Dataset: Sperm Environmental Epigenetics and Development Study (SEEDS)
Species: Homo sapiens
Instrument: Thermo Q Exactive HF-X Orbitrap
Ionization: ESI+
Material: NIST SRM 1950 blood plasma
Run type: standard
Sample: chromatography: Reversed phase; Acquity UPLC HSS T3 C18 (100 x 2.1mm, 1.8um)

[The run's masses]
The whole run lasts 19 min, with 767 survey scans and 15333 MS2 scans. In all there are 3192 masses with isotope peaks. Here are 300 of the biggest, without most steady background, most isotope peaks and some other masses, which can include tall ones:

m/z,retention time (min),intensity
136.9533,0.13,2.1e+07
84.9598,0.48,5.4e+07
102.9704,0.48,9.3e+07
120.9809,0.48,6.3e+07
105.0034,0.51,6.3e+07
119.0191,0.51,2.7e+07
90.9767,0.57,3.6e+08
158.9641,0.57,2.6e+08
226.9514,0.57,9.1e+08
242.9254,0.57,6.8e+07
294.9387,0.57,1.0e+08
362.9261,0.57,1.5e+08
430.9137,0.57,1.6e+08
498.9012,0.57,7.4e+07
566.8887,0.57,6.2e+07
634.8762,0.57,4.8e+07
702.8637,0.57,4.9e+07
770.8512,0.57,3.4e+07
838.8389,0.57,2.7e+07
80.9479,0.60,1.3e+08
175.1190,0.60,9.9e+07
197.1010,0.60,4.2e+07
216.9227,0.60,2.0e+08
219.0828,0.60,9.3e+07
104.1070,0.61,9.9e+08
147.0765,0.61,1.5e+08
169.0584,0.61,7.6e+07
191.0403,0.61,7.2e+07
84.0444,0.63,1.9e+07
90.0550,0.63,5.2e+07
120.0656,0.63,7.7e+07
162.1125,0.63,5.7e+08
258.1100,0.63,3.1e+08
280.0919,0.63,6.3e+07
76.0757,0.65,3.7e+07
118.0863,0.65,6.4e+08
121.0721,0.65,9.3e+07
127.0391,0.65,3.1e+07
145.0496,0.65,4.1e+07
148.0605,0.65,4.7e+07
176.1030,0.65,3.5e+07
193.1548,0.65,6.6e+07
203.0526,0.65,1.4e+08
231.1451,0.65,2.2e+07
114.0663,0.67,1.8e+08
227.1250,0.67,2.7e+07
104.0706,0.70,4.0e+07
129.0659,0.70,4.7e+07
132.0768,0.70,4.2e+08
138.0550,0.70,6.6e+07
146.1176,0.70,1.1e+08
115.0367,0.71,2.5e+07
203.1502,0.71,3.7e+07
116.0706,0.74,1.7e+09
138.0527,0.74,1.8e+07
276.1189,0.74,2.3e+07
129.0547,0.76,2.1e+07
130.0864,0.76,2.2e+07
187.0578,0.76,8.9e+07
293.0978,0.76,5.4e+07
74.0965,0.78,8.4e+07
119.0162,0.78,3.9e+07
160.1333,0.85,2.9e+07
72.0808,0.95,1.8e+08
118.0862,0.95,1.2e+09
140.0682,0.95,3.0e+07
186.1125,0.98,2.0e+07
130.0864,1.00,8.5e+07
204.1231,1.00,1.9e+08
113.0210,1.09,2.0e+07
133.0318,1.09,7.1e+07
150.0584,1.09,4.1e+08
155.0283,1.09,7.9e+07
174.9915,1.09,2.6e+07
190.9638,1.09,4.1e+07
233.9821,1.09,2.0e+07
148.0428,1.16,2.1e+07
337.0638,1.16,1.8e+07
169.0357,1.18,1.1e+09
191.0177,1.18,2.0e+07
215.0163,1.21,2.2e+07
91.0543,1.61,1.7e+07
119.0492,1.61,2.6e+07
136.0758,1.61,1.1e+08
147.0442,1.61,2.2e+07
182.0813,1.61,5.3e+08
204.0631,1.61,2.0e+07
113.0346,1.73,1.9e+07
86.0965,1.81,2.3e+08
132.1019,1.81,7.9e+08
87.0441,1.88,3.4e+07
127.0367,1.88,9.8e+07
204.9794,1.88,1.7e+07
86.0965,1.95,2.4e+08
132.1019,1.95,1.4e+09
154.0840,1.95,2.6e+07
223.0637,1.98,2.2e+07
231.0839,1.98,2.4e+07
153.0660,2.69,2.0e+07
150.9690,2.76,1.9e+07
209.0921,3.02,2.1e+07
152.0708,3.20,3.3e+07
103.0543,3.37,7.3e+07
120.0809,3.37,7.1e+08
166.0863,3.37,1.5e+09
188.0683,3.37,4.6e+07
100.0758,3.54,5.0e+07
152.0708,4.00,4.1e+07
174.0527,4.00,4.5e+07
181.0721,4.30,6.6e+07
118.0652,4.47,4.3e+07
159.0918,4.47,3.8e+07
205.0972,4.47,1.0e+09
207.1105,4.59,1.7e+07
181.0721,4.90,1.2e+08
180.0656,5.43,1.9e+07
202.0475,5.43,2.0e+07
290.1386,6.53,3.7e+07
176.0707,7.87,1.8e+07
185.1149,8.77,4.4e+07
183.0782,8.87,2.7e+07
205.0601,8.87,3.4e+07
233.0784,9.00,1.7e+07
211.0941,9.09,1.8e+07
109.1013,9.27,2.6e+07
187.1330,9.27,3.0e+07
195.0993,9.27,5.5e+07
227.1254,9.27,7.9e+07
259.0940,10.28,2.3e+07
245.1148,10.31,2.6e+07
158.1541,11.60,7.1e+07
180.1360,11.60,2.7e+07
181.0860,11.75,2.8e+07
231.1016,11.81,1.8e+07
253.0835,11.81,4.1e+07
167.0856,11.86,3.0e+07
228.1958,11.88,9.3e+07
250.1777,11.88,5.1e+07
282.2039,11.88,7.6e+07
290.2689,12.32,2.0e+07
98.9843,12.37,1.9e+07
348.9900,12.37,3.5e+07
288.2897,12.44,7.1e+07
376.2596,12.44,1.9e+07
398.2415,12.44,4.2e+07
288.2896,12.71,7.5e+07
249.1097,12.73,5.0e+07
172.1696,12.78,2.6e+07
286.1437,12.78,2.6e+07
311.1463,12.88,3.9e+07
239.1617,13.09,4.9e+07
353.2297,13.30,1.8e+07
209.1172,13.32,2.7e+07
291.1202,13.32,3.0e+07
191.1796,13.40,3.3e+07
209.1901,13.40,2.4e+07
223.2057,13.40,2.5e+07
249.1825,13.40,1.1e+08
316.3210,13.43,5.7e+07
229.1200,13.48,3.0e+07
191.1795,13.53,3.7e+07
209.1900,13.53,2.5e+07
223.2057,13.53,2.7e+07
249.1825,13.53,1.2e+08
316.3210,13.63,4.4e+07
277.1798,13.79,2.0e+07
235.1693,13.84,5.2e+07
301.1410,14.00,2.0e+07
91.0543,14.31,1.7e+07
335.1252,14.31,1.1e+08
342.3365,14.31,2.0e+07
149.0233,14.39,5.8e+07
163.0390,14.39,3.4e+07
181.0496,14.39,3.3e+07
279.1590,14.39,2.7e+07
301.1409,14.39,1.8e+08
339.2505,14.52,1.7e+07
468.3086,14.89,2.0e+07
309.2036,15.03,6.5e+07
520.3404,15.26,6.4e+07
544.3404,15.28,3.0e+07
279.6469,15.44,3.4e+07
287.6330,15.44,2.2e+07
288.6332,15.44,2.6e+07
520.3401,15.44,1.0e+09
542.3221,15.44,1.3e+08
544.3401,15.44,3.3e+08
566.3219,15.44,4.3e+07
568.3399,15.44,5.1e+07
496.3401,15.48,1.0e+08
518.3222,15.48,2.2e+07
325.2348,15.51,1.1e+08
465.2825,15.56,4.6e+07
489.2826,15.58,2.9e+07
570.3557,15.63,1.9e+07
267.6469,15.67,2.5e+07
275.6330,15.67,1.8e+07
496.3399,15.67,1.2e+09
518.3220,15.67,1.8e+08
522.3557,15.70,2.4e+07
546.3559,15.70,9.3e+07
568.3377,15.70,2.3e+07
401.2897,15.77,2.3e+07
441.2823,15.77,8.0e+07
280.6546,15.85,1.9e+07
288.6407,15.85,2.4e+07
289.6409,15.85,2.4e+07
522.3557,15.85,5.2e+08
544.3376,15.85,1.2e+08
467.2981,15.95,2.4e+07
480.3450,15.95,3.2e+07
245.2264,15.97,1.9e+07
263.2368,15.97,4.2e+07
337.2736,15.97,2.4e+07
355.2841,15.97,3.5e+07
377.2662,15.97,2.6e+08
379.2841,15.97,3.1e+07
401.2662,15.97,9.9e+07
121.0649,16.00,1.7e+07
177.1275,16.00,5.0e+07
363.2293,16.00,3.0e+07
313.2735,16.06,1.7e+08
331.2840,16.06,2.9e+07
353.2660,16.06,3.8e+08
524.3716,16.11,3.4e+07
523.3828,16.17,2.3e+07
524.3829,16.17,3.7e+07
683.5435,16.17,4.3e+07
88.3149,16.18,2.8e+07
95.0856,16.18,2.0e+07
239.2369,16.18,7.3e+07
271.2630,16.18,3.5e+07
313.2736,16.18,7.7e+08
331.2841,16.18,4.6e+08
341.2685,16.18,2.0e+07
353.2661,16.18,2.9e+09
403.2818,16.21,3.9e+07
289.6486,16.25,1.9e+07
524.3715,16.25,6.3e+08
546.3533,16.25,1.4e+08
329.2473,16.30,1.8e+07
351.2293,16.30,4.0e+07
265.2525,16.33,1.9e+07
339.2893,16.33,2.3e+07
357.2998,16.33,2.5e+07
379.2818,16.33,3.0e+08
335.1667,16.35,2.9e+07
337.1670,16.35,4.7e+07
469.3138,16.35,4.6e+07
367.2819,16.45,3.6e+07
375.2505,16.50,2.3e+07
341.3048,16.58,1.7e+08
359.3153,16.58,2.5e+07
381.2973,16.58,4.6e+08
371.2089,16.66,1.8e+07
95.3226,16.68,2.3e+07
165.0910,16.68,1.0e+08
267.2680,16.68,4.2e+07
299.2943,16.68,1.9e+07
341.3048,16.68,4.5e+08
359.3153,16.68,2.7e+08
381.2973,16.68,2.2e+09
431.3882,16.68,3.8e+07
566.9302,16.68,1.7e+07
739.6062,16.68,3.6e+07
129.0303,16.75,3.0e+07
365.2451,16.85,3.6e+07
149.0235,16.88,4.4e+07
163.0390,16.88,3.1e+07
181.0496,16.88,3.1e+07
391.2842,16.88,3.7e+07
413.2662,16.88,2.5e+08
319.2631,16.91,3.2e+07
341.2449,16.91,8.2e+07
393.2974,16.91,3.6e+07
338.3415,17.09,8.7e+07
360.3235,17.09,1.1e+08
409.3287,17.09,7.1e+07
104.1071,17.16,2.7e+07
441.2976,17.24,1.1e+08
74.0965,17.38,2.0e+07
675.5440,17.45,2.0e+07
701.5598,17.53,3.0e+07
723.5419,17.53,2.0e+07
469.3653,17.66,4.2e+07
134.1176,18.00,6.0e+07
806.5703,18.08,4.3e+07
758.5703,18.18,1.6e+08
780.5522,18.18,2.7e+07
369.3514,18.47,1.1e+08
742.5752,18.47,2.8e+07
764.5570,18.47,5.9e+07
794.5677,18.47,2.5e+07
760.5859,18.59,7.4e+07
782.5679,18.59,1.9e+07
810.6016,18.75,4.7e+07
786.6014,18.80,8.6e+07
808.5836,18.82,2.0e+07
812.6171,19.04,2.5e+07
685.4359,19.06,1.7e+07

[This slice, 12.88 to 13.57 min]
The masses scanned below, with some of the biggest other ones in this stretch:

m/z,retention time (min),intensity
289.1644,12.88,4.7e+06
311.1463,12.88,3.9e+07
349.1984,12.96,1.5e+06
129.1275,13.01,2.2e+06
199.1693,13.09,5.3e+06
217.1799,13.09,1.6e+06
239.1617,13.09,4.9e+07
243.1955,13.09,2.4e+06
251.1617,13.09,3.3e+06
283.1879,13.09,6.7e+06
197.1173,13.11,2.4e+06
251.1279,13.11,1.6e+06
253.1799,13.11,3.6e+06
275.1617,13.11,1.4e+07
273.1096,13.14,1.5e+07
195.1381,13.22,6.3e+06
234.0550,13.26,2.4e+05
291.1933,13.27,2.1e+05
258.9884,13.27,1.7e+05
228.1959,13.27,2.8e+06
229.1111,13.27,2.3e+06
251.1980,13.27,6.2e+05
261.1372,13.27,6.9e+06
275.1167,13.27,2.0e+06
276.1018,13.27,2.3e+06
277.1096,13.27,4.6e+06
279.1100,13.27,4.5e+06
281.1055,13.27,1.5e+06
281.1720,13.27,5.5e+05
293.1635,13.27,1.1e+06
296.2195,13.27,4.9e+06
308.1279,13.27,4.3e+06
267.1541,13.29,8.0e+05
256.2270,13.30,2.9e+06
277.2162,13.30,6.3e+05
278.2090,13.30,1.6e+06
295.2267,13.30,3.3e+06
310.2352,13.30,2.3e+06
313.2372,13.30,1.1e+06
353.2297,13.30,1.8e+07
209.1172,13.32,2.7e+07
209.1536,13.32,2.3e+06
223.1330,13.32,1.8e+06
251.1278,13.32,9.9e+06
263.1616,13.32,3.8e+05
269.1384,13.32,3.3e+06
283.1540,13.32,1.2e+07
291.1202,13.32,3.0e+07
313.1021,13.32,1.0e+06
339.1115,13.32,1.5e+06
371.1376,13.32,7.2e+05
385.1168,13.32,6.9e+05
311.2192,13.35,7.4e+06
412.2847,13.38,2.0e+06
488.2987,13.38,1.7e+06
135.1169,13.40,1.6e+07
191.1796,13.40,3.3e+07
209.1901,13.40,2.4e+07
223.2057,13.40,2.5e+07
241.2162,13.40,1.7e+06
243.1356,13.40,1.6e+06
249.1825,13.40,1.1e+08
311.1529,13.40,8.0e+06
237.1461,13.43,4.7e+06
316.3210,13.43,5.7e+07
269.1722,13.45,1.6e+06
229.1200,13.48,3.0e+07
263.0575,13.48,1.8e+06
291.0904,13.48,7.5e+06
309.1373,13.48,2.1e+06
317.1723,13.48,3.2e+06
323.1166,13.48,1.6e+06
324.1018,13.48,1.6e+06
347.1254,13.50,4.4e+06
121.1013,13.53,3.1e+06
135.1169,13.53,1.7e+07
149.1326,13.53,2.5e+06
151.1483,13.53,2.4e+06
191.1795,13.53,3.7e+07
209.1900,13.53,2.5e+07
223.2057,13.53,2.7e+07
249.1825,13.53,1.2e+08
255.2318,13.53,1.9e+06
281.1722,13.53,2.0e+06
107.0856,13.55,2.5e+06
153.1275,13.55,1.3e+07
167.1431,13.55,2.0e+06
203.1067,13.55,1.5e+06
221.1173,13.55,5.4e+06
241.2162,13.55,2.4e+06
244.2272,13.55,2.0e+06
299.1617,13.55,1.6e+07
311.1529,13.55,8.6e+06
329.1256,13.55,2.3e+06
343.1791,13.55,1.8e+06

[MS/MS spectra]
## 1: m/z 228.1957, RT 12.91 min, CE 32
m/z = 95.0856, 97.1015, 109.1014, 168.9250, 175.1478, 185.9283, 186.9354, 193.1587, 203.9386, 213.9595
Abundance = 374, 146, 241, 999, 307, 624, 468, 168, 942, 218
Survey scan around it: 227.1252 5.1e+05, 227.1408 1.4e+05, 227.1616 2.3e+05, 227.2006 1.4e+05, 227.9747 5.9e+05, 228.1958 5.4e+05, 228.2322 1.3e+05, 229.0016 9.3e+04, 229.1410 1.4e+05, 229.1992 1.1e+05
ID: Tentative composition C13H26NO2+. The call may need more than this one scan. Much of the strong signal is not assigned to this ion. The spectrum may be mixed.

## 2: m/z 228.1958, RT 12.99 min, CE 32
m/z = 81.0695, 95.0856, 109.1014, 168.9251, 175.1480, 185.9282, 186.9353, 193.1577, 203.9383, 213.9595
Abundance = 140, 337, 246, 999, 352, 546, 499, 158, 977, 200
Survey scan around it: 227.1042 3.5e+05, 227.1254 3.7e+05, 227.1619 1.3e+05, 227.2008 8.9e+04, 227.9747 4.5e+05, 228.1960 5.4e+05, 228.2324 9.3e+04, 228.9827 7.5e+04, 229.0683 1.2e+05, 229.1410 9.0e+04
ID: Tentative composition C13H26NO2+. This ion alone may not settle the call. Much of the strong signal is not assigned to this ion. The spectrum may be mixed.

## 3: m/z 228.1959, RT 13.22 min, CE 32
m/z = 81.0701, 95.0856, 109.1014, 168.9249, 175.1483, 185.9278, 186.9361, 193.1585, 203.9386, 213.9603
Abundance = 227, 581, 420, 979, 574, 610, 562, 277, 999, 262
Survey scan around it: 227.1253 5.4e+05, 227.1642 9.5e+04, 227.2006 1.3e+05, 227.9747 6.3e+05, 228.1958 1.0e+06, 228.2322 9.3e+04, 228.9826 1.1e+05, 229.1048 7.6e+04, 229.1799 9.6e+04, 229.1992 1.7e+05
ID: The ion is C13H26NO2+. Much of the strong signal is not assigned to this ion.

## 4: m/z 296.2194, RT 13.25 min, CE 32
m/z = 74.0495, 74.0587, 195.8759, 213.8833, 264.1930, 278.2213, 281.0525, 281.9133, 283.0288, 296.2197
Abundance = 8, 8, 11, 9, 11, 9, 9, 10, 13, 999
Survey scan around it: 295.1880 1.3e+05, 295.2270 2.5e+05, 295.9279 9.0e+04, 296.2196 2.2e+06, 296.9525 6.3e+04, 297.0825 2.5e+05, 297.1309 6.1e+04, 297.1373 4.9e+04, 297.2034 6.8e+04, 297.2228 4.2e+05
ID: Likely inorganic or metal-containing ion. A better scan would help confirm this. Confidence 0.78.

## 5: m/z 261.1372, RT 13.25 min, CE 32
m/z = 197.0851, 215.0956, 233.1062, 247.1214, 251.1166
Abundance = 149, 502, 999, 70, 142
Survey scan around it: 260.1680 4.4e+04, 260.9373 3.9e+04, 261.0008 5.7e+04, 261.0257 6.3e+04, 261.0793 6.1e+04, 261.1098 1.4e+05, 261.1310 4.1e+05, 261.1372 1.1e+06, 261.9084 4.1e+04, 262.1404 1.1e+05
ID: Likely metal adduct ion. Confidence 0.74.

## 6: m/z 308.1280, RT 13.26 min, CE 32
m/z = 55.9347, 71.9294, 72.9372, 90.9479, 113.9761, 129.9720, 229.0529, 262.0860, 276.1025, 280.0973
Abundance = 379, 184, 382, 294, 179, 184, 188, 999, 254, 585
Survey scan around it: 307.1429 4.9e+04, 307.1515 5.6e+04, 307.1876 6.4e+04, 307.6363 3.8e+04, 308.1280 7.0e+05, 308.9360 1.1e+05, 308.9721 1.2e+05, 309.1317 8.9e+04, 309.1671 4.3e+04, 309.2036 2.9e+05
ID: Reads as iron adduct ion (FeC12H28O5+). Confidence 0.92.

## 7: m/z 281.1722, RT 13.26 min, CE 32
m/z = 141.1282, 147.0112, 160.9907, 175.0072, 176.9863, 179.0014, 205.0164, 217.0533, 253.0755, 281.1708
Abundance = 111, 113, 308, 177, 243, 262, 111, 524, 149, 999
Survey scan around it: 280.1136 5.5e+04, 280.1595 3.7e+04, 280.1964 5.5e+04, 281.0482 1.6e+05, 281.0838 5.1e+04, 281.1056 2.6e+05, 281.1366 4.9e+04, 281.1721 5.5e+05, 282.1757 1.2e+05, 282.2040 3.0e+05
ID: No confident match or formula. The spectrum may be mixed.

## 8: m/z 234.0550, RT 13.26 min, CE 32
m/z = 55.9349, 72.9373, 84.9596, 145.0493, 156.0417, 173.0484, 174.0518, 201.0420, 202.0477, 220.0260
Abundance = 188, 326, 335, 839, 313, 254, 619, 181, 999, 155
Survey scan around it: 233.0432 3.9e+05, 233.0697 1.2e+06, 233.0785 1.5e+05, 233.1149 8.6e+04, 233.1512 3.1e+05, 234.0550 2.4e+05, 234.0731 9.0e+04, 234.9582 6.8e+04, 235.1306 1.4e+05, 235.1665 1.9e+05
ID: No annotation.

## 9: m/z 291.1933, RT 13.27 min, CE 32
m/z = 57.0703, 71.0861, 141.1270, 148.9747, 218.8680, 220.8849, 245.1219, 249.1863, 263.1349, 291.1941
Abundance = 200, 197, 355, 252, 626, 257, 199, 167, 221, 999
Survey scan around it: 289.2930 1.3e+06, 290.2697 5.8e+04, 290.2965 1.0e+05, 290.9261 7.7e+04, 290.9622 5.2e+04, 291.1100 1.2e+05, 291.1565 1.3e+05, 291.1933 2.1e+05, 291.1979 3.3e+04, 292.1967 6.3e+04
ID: Likely inorganic or metal-containing ion. A better scan would help confirm this. Confidence 0.78. The spectrum may be mixed.

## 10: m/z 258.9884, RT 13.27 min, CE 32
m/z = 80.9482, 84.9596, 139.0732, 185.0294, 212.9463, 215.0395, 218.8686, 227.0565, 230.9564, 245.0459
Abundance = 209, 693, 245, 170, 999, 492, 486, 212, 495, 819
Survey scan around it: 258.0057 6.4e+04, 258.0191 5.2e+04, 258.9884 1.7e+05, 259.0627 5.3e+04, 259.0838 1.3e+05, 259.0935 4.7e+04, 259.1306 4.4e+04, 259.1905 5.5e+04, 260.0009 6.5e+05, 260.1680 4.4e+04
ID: Likely inorganic or metal-containing ion. Confidence 0.80. The spectrum may be mixed.

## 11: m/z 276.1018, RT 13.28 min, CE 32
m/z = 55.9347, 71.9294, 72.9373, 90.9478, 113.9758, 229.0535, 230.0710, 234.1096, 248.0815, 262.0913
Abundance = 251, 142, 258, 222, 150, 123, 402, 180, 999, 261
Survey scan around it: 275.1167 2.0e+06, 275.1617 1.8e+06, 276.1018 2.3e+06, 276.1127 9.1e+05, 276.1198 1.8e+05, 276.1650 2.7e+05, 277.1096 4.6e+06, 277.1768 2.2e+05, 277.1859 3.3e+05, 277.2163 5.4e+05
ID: Reads as iron adduct ion (FeC11H24O4+). Confidence 0.91.

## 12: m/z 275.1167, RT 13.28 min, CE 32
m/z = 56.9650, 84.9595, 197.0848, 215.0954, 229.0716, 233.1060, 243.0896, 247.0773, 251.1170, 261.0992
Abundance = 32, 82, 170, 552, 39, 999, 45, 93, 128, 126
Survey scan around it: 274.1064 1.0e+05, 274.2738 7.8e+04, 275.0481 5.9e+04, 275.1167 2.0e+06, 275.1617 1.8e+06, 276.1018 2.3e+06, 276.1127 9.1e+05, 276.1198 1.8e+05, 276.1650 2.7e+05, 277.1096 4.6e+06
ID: Precursor loses C2H2O to 233.1060, C2H4O2 to 215.0954.

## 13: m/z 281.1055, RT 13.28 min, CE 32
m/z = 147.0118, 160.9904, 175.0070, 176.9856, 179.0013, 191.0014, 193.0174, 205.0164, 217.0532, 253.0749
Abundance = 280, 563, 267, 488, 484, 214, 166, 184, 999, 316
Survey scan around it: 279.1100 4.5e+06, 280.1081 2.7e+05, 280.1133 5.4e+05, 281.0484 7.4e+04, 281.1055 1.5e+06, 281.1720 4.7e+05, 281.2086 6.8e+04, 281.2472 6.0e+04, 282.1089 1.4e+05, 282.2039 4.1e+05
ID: Tentative formulas, best first: C11H21O6S+, score 0.30. Precursor loses C2H4 to 253.0749.

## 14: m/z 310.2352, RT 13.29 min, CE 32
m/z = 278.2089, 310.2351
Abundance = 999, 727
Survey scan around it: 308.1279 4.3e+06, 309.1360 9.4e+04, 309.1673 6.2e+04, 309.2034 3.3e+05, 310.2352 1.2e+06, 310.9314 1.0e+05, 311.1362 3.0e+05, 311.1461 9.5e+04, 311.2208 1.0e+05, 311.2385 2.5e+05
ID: [M+Na]+ of C16H33NO3; a weak lead is Lauryl diethanolamide, CCCCCCCCCCCC(=O)N(CCO)CCO or something close to it. Confidence 0.59. Likely class: Fatty Acyls. This ion alone may not settle the call.
Fragment ions: m/z 310.2351 C16H33NNaO3+ precursor; m/z 278.2089 C15H29NNaO2+ loss of CH4O

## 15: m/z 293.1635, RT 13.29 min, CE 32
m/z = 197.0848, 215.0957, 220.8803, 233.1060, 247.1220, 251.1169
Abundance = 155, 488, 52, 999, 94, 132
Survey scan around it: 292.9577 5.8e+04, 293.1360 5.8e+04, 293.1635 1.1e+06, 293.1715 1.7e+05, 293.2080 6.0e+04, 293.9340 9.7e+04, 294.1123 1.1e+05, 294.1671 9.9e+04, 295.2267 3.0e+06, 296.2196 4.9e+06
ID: Likely metal adduct ion. Confidence 0.66.

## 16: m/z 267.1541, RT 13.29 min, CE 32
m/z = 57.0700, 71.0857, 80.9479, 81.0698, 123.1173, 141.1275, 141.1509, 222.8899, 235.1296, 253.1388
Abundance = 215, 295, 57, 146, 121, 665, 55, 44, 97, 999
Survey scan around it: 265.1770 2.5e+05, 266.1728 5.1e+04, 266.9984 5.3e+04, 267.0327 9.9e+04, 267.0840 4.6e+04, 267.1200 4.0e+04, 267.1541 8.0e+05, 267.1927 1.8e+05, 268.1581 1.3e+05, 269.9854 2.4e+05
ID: Low-mass fragments fit 141.1275 C9H17O+, 123.1173 C9H15+, 81.0698 C6H9+, 71.0857 C5H11+, 57.0700 C4H9+.

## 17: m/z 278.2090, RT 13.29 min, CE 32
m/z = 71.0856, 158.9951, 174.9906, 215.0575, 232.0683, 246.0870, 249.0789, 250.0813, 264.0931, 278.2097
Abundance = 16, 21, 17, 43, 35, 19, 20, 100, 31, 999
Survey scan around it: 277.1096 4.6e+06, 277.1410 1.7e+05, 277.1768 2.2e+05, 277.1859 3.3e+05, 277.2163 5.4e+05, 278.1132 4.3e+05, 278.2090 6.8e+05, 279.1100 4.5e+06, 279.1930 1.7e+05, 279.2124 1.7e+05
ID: Appears at about the same time as scan 14, which has this ion among its fragments, so it may be a piece formed before the scan. From this scan alone: The ion is C15H29NNaO2+. This ion alone may not settle the call.

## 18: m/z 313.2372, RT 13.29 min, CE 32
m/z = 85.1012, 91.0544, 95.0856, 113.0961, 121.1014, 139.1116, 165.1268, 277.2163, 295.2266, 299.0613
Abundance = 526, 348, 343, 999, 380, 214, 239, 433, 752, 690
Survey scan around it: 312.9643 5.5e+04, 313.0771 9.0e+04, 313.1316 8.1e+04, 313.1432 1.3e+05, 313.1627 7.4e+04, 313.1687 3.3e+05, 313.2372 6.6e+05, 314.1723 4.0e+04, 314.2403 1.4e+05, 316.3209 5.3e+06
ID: Precursor loses H2O to 295.2266, 2 H2O to 277.2163. Low-mass fragments fit 139.1116 C9H15O+, 121.1014 C9H13+, 113.0961 C7H13O+, 95.0856 C7H11+, 91.0544 C7H7+, 85.1012 C6H13+. Often a marker: 91.0544 (benzyl or tropylium); isomers are possible. The spectrum may be mixed.

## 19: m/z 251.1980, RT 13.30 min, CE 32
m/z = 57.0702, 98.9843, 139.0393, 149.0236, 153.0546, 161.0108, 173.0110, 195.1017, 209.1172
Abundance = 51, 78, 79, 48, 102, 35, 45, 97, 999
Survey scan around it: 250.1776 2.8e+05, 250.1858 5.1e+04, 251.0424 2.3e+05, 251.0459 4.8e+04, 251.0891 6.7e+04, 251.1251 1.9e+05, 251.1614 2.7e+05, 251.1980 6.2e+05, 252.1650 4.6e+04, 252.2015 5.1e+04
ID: Low-mass fragments fit 57.0702 C4H9+. The spectrum may be mixed.

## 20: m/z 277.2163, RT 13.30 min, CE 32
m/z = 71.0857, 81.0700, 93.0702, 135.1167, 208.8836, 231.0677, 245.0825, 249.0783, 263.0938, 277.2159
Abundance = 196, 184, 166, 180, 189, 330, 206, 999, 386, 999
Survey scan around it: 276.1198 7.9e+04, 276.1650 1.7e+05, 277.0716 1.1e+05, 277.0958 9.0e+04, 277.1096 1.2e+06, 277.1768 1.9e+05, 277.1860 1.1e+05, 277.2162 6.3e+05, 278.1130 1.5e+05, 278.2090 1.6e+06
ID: The ion is C18H29O2+. The spectrum may be mixed.

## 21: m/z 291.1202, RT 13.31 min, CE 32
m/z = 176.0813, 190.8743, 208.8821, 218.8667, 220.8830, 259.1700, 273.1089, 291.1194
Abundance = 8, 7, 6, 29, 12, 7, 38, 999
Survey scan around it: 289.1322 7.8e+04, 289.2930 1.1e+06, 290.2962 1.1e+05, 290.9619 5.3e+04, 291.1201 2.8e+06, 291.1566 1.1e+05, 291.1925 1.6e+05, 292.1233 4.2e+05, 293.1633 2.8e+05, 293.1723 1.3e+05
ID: The ion is C14H20NaO5+. This ion alone may not settle the call.

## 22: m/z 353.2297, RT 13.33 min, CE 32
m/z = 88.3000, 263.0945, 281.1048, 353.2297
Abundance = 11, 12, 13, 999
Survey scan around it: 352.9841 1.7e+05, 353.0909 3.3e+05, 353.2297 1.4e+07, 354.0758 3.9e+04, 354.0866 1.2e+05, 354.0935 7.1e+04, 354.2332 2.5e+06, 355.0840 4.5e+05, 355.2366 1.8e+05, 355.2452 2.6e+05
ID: Tentative composition C18H34NaO5+. A better scan would help confirm this.

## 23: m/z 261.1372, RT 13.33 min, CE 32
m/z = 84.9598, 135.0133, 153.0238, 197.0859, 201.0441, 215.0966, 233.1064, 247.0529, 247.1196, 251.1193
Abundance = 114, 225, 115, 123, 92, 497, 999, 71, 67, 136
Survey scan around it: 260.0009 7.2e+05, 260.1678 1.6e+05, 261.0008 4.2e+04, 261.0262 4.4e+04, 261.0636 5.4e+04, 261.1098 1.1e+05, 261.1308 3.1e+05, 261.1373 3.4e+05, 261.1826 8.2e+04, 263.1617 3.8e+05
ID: Likely metal adduct ion. Confidence 0.74. The spectrum may be mixed.

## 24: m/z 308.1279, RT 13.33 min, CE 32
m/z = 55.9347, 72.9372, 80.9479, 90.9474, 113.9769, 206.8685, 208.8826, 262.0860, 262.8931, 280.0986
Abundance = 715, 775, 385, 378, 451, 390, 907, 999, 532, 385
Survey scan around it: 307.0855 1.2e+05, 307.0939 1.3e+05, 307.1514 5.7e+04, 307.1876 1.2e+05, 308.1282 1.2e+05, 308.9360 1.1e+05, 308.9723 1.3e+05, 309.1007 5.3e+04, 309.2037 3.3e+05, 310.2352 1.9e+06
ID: Reads as iron adduct ion (FeC12H28O5+). A better scan would help confirm this. Confidence 0.91.

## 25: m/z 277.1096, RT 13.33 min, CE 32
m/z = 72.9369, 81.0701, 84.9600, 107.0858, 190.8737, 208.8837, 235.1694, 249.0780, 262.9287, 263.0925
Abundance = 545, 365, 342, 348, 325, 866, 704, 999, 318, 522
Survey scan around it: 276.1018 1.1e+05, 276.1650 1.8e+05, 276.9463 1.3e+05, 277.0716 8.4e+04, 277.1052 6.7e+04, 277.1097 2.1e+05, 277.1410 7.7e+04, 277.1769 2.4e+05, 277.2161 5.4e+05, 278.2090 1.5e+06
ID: Precursor loses C2H4 to 249.0780. Low-mass fragments fit 107.0858 C8H11+, 81.0701 C6H9+. The spectrum may be mixed.

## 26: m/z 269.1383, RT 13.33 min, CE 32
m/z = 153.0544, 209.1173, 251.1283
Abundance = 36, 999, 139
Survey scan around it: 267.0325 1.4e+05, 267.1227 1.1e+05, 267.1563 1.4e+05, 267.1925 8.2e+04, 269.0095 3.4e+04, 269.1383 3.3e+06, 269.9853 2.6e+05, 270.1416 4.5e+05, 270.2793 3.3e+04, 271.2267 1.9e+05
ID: Appears at about the same time as scan 21, and the two masses fit one molecule, C14H20O5, as [M+Na]+ there and [M+H]+ here. So this ion is probably C14H21O5+.
Fragment ions: m/z 251.1283 C14H19O4+ loss of H2O; m/z 209.1173 C12H17O3+ loss of C2H4O2

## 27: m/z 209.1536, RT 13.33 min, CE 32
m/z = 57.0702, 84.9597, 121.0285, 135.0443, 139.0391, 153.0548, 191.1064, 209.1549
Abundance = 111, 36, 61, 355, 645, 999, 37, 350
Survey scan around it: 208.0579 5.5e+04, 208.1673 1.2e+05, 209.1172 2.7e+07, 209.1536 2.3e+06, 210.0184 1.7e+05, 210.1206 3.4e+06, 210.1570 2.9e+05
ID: Low-mass fragments fit 57.0702 C4H9+. The spectrum may be mixed.

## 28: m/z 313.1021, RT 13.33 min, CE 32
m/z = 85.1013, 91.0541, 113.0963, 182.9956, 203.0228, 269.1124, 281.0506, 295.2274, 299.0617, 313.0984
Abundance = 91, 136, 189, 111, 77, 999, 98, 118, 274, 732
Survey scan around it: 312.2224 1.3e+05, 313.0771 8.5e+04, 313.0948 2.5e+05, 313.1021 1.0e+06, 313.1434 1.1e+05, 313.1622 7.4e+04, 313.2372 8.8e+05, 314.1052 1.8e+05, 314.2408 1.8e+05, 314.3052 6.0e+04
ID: Comes out with scan 26, and together they fit one molecule, C14H20O5, as [M+H]+ there and [M+2Na-H]+ here. Without that clue: Precursor loses CO2 to 269.1124. Low-mass fragments fit 113.0963 C7H13O+, 91.0541 C7H7+, 85.1013 C6H13+. The spectrum may be mixed.

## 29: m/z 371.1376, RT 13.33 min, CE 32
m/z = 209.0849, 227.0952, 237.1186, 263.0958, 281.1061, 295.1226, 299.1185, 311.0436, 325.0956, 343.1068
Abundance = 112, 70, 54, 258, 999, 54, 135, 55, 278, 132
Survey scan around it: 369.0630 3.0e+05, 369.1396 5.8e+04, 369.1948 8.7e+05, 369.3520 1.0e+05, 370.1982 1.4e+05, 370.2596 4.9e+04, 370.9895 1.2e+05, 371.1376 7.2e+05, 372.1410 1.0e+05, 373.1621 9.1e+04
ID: Precursor loses C2H4 to 343.1068, C2H6O to 325.0956, C6H10O5 to 209.0849.

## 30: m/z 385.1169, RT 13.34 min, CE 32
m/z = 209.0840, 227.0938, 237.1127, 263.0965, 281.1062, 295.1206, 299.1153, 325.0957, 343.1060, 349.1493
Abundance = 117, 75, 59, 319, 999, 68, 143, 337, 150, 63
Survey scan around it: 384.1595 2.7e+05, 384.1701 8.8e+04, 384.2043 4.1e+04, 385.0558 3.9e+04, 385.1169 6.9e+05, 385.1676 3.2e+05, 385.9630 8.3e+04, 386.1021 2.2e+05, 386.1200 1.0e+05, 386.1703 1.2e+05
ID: Precursor loses C2H2O to 343.1060, C2H4O2 to 325.0957, C6H8O6 to 209.0840.

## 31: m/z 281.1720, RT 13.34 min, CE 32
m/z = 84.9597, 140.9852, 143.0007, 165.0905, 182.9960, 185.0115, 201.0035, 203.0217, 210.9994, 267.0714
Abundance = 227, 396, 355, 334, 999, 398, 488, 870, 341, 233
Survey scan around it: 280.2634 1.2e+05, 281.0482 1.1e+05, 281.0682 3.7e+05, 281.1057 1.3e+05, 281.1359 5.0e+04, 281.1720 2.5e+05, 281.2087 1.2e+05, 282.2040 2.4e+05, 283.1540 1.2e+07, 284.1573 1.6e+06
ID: Unknown. The spectrum may be mixed.

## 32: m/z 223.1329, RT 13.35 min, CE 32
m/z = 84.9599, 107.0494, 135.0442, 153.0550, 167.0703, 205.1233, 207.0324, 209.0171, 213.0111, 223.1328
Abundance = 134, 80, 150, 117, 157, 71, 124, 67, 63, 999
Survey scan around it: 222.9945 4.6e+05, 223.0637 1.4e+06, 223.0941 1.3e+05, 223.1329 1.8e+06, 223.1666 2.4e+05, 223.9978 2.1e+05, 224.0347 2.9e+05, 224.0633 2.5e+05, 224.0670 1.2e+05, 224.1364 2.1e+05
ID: The ion is C13H19O3+. Confidence 0.98.
Fragment ions: m/z 223.1328 C13H19O3+ precursor; m/z 205.1233 C13H17O2+ loss of H2O; m/z 167.0703 C9H11O3+ loss of C4H8; m/z 153.0550 C8H9O3+ loss of C5H10; m/z 135.0442 C8H7O2+ loss of C5H12O; m/z 107.0494 C7H7O+ loss of C6H12O2

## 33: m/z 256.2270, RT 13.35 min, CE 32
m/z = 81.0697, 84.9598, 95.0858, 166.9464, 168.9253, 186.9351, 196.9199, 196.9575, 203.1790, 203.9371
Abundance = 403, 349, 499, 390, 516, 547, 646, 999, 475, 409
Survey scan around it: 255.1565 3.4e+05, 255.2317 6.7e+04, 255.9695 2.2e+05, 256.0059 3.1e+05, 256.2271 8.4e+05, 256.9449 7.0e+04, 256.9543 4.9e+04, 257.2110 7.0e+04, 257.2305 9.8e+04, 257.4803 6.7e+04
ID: Tentative composition C15H30NO2+. Much of the strong signal is not assigned to this ion.

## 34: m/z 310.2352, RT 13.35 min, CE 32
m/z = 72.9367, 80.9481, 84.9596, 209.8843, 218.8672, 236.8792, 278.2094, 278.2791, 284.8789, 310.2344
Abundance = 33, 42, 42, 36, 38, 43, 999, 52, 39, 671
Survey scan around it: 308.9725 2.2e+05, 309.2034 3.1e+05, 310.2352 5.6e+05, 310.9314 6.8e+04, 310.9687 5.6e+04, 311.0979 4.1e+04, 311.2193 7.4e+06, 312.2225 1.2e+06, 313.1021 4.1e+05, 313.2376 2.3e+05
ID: [M+Na]+ of C16H33NO3; a weak lead is Lauryl diethanolamide, CCCCCCCCCCCC(=O)N(CCO)CCO or something close to it. Confidence 0.50. Likely class: Fatty Acyls. This ion alone may not settle the call.
Fragment ions: m/z 310.2344 C16H33NNaO3+ precursor; m/z 278.2094 C15H29NNaO2+ loss of CH4O

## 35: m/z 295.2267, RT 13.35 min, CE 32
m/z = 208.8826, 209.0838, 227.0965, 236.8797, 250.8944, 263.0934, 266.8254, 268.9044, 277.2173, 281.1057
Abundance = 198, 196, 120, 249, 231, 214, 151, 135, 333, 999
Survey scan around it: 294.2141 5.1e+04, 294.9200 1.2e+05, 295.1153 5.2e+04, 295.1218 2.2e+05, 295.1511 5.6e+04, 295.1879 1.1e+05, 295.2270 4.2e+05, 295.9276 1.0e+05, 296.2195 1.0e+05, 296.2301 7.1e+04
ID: The ion is C18H31O3+. A better scan would help confirm this. Much of the strong signal is not assigned to this ion. The spectrum may be mixed.

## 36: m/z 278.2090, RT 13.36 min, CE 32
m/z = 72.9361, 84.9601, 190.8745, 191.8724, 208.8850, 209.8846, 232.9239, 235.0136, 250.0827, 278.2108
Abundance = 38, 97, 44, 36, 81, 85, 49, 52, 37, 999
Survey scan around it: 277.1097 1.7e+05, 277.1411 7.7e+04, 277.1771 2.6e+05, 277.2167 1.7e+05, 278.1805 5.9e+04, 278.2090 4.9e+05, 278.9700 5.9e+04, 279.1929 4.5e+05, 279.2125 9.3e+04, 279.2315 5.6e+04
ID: Appears at about the same time as scan 14, which has this ion among its fragments, so it may be a piece broken off in the ion source. From this scan alone: The ion is C15H29NNaO2+. This ion alone may not settle the call.

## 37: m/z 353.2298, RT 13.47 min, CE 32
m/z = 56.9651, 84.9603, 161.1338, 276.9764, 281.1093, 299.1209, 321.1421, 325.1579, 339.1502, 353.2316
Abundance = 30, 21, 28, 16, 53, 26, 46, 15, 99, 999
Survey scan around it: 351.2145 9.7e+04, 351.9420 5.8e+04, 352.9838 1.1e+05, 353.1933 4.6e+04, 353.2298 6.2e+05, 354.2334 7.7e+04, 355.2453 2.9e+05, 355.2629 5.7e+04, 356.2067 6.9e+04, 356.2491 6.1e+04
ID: Tentative composition C18H34NaO5+. A better scan would help confirm this.

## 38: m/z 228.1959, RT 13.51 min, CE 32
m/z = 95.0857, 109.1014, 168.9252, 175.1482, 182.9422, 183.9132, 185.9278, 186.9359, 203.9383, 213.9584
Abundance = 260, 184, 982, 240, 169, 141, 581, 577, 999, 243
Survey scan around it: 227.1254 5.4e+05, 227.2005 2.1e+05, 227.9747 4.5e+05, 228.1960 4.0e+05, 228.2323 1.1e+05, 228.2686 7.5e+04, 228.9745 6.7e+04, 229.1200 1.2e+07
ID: Tentative composition C13H26NO2+. The call may need more than this one scan. Much of the strong signal is not assigned to this ion. The spectrum may be mixed.

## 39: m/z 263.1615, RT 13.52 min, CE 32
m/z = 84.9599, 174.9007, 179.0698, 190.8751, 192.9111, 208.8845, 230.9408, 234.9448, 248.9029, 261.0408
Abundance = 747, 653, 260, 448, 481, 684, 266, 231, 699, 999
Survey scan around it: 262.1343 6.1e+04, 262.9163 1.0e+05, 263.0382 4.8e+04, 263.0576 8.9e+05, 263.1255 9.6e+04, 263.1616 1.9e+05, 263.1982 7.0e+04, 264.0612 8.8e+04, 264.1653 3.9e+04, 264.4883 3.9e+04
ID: Likely inorganic or metal-containing ion. A better scan would help confirm this. Confidence 0.78. The spectrum may be mixed.

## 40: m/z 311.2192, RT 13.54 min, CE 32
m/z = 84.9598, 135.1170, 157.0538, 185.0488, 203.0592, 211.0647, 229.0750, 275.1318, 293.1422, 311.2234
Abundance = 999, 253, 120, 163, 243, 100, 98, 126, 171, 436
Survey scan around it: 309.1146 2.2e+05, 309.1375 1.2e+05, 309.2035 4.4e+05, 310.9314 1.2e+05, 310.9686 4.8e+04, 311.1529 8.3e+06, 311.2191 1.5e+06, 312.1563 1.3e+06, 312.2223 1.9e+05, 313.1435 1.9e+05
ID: Unknown. The spectrum may be mixed.

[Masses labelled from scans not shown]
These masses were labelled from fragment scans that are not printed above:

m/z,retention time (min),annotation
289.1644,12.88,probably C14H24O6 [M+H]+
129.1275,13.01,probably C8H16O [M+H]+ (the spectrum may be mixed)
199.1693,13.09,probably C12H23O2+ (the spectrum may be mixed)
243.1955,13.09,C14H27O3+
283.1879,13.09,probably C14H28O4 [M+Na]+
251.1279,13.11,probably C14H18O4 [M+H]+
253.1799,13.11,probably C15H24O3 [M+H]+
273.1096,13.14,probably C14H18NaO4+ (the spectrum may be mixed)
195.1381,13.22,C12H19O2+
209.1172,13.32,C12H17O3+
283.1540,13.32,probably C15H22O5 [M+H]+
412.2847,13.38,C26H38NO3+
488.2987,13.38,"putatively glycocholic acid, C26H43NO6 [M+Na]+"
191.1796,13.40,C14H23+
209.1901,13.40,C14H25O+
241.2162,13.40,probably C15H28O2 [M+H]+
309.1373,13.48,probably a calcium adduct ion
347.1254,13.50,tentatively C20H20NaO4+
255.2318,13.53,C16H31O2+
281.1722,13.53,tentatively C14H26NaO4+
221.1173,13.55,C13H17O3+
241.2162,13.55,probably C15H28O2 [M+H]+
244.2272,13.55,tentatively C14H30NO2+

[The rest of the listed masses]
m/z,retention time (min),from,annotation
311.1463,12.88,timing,probably [M+Na]+ of the molecule that gives 289.1644 (C14H24O6)
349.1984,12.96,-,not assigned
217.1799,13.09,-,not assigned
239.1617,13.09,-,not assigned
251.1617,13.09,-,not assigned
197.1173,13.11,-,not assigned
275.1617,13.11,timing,probably [M+Na]+ of the molecule that gives 253.1799 (C15H24O3)
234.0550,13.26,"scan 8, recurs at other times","not assigned (perhaps background, or a peak's tail)"
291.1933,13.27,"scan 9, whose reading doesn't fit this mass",not assigned
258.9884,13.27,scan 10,probably an inorganic or metal-containing ion
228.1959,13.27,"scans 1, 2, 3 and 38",tentatively C13H26NO2+ (the spectrum may be mixed)
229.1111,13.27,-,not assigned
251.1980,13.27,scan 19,not assigned
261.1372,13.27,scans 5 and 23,probably a metal adduct ion
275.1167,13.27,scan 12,not assigned
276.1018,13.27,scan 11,probably an iron adduct ion
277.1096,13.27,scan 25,not assigned
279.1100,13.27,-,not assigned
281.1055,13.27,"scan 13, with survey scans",probably an isotope peak of 279.1100
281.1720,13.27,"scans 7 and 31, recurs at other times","not assigned (perhaps background, or a peak's tail)"
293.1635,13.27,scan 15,probably a metal adduct ion
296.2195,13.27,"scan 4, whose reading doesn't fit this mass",not assigned
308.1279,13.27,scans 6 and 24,probably an iron adduct ion
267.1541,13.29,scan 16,not assigned
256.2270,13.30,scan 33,tentatively C15H30NO2+ (the spectrum may be mixed)
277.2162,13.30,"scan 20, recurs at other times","probably C18H29O2+ (the spectrum may be mixed) (perhaps background, or a peak's tail)"
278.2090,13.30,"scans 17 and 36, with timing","C15H29NNaO2+, probably an in-source fragment of the molecule that gives 310.2352 (tentatively Lauryl diethanolamide or an isomer), usually a lab contaminant"
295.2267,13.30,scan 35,probably C18H31O3+ (the spectrum may be mixed)
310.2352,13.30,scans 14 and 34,"tentatively Lauryl diethanolamide or an isomer, C16H33NO3 [M+Na]+, usually a lab contaminant"
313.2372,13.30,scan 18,not assigned
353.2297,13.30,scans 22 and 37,tentatively C18H34NaO5+
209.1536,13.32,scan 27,not assigned
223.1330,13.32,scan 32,C13H19O3+
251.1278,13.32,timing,probably [M+H-H2O]+ of the molecule that gives 269.1384 (C14H20O5)
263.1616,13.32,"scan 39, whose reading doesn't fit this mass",not assigned
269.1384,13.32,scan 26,probably C14H20O5 [M+H]+
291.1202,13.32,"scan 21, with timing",probably [M+Na]+ of the molecule that gives 269.1384 (C14H20O5)
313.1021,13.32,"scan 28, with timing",probably [M+2Na-H]+ of the molecule that gives 269.1384 (C14H20O5)
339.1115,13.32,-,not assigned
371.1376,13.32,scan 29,not assigned
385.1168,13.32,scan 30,not assigned
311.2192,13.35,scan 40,not assigned
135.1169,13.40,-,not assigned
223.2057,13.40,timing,probably [M+H-H2O]+ of the molecule that gives 241.2162 (C15H28O2)
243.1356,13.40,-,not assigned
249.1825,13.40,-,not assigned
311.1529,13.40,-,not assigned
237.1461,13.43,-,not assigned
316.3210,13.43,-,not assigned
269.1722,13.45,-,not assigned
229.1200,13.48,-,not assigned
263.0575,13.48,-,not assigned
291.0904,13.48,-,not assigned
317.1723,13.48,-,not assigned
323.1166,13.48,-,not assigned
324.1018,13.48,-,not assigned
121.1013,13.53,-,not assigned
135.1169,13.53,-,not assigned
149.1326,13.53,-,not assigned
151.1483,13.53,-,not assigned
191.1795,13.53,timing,probably [M+H-2H2O]+ of the molecule that gives 244.2272 (tentatively C14H26O2)
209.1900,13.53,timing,probably [M+H-H2O]+ of the molecule that gives 244.2272 (tentatively C14H26O2)
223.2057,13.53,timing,probably [M+H-H2O]+ of the molecule that gives 241.2162 (C15H28O2)
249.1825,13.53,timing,probably [M+Na]+ of the molecule that gives 244.2272 (tentatively C14H26O2)
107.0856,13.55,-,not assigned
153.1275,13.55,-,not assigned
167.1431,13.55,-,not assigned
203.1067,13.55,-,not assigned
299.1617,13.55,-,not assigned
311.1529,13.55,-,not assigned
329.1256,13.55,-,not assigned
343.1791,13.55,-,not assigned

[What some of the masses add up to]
- At 12.88 min, 2 masses probably come from one molecule, C14H24O6: 289.1644 [M+H]+ and 311.1463 [M+Na]+.
- At 13.11 min, 2 masses probably come from one molecule, C15H24O3: 253.1799 [M+H]+ and 275.1617 [M+Na]+.
- At 13.30 min, 2 masses probably come from one molecule, tentatively Lauryl diethanolamide or an isomer (C16H33NO3), usually a lab contaminant: 310.2352 [M+Na]+ and 278.2090 fragment.
- At 13.32 min, 4 masses probably come from one molecule, C14H20O5: 269.1384 [M+H]+, 291.1202 [M+Na]+, 251.1278 [M+H-H2O]+ and 313.1021 [M+2Na-H]+.
- At 13.40 min, 2 masses probably come from one molecule, C15H28O2: 241.2162 [M+H]+ and 223.2057 [M+H-H2O]+.
- At 13.55 min, 2 masses probably come from one molecule, C15H28O2: 241.2162 [M+H]+ and 223.2057 [M+H-H2O]+.
- At 13.55 min, 4 masses probably come from one molecule, C14H26O2: 244.2272 [M+NH4]+, 249.1825 [M+Na]+, 209.1900 [M+H-H2O]+ and 191.1795 [M+H-2H2O]+.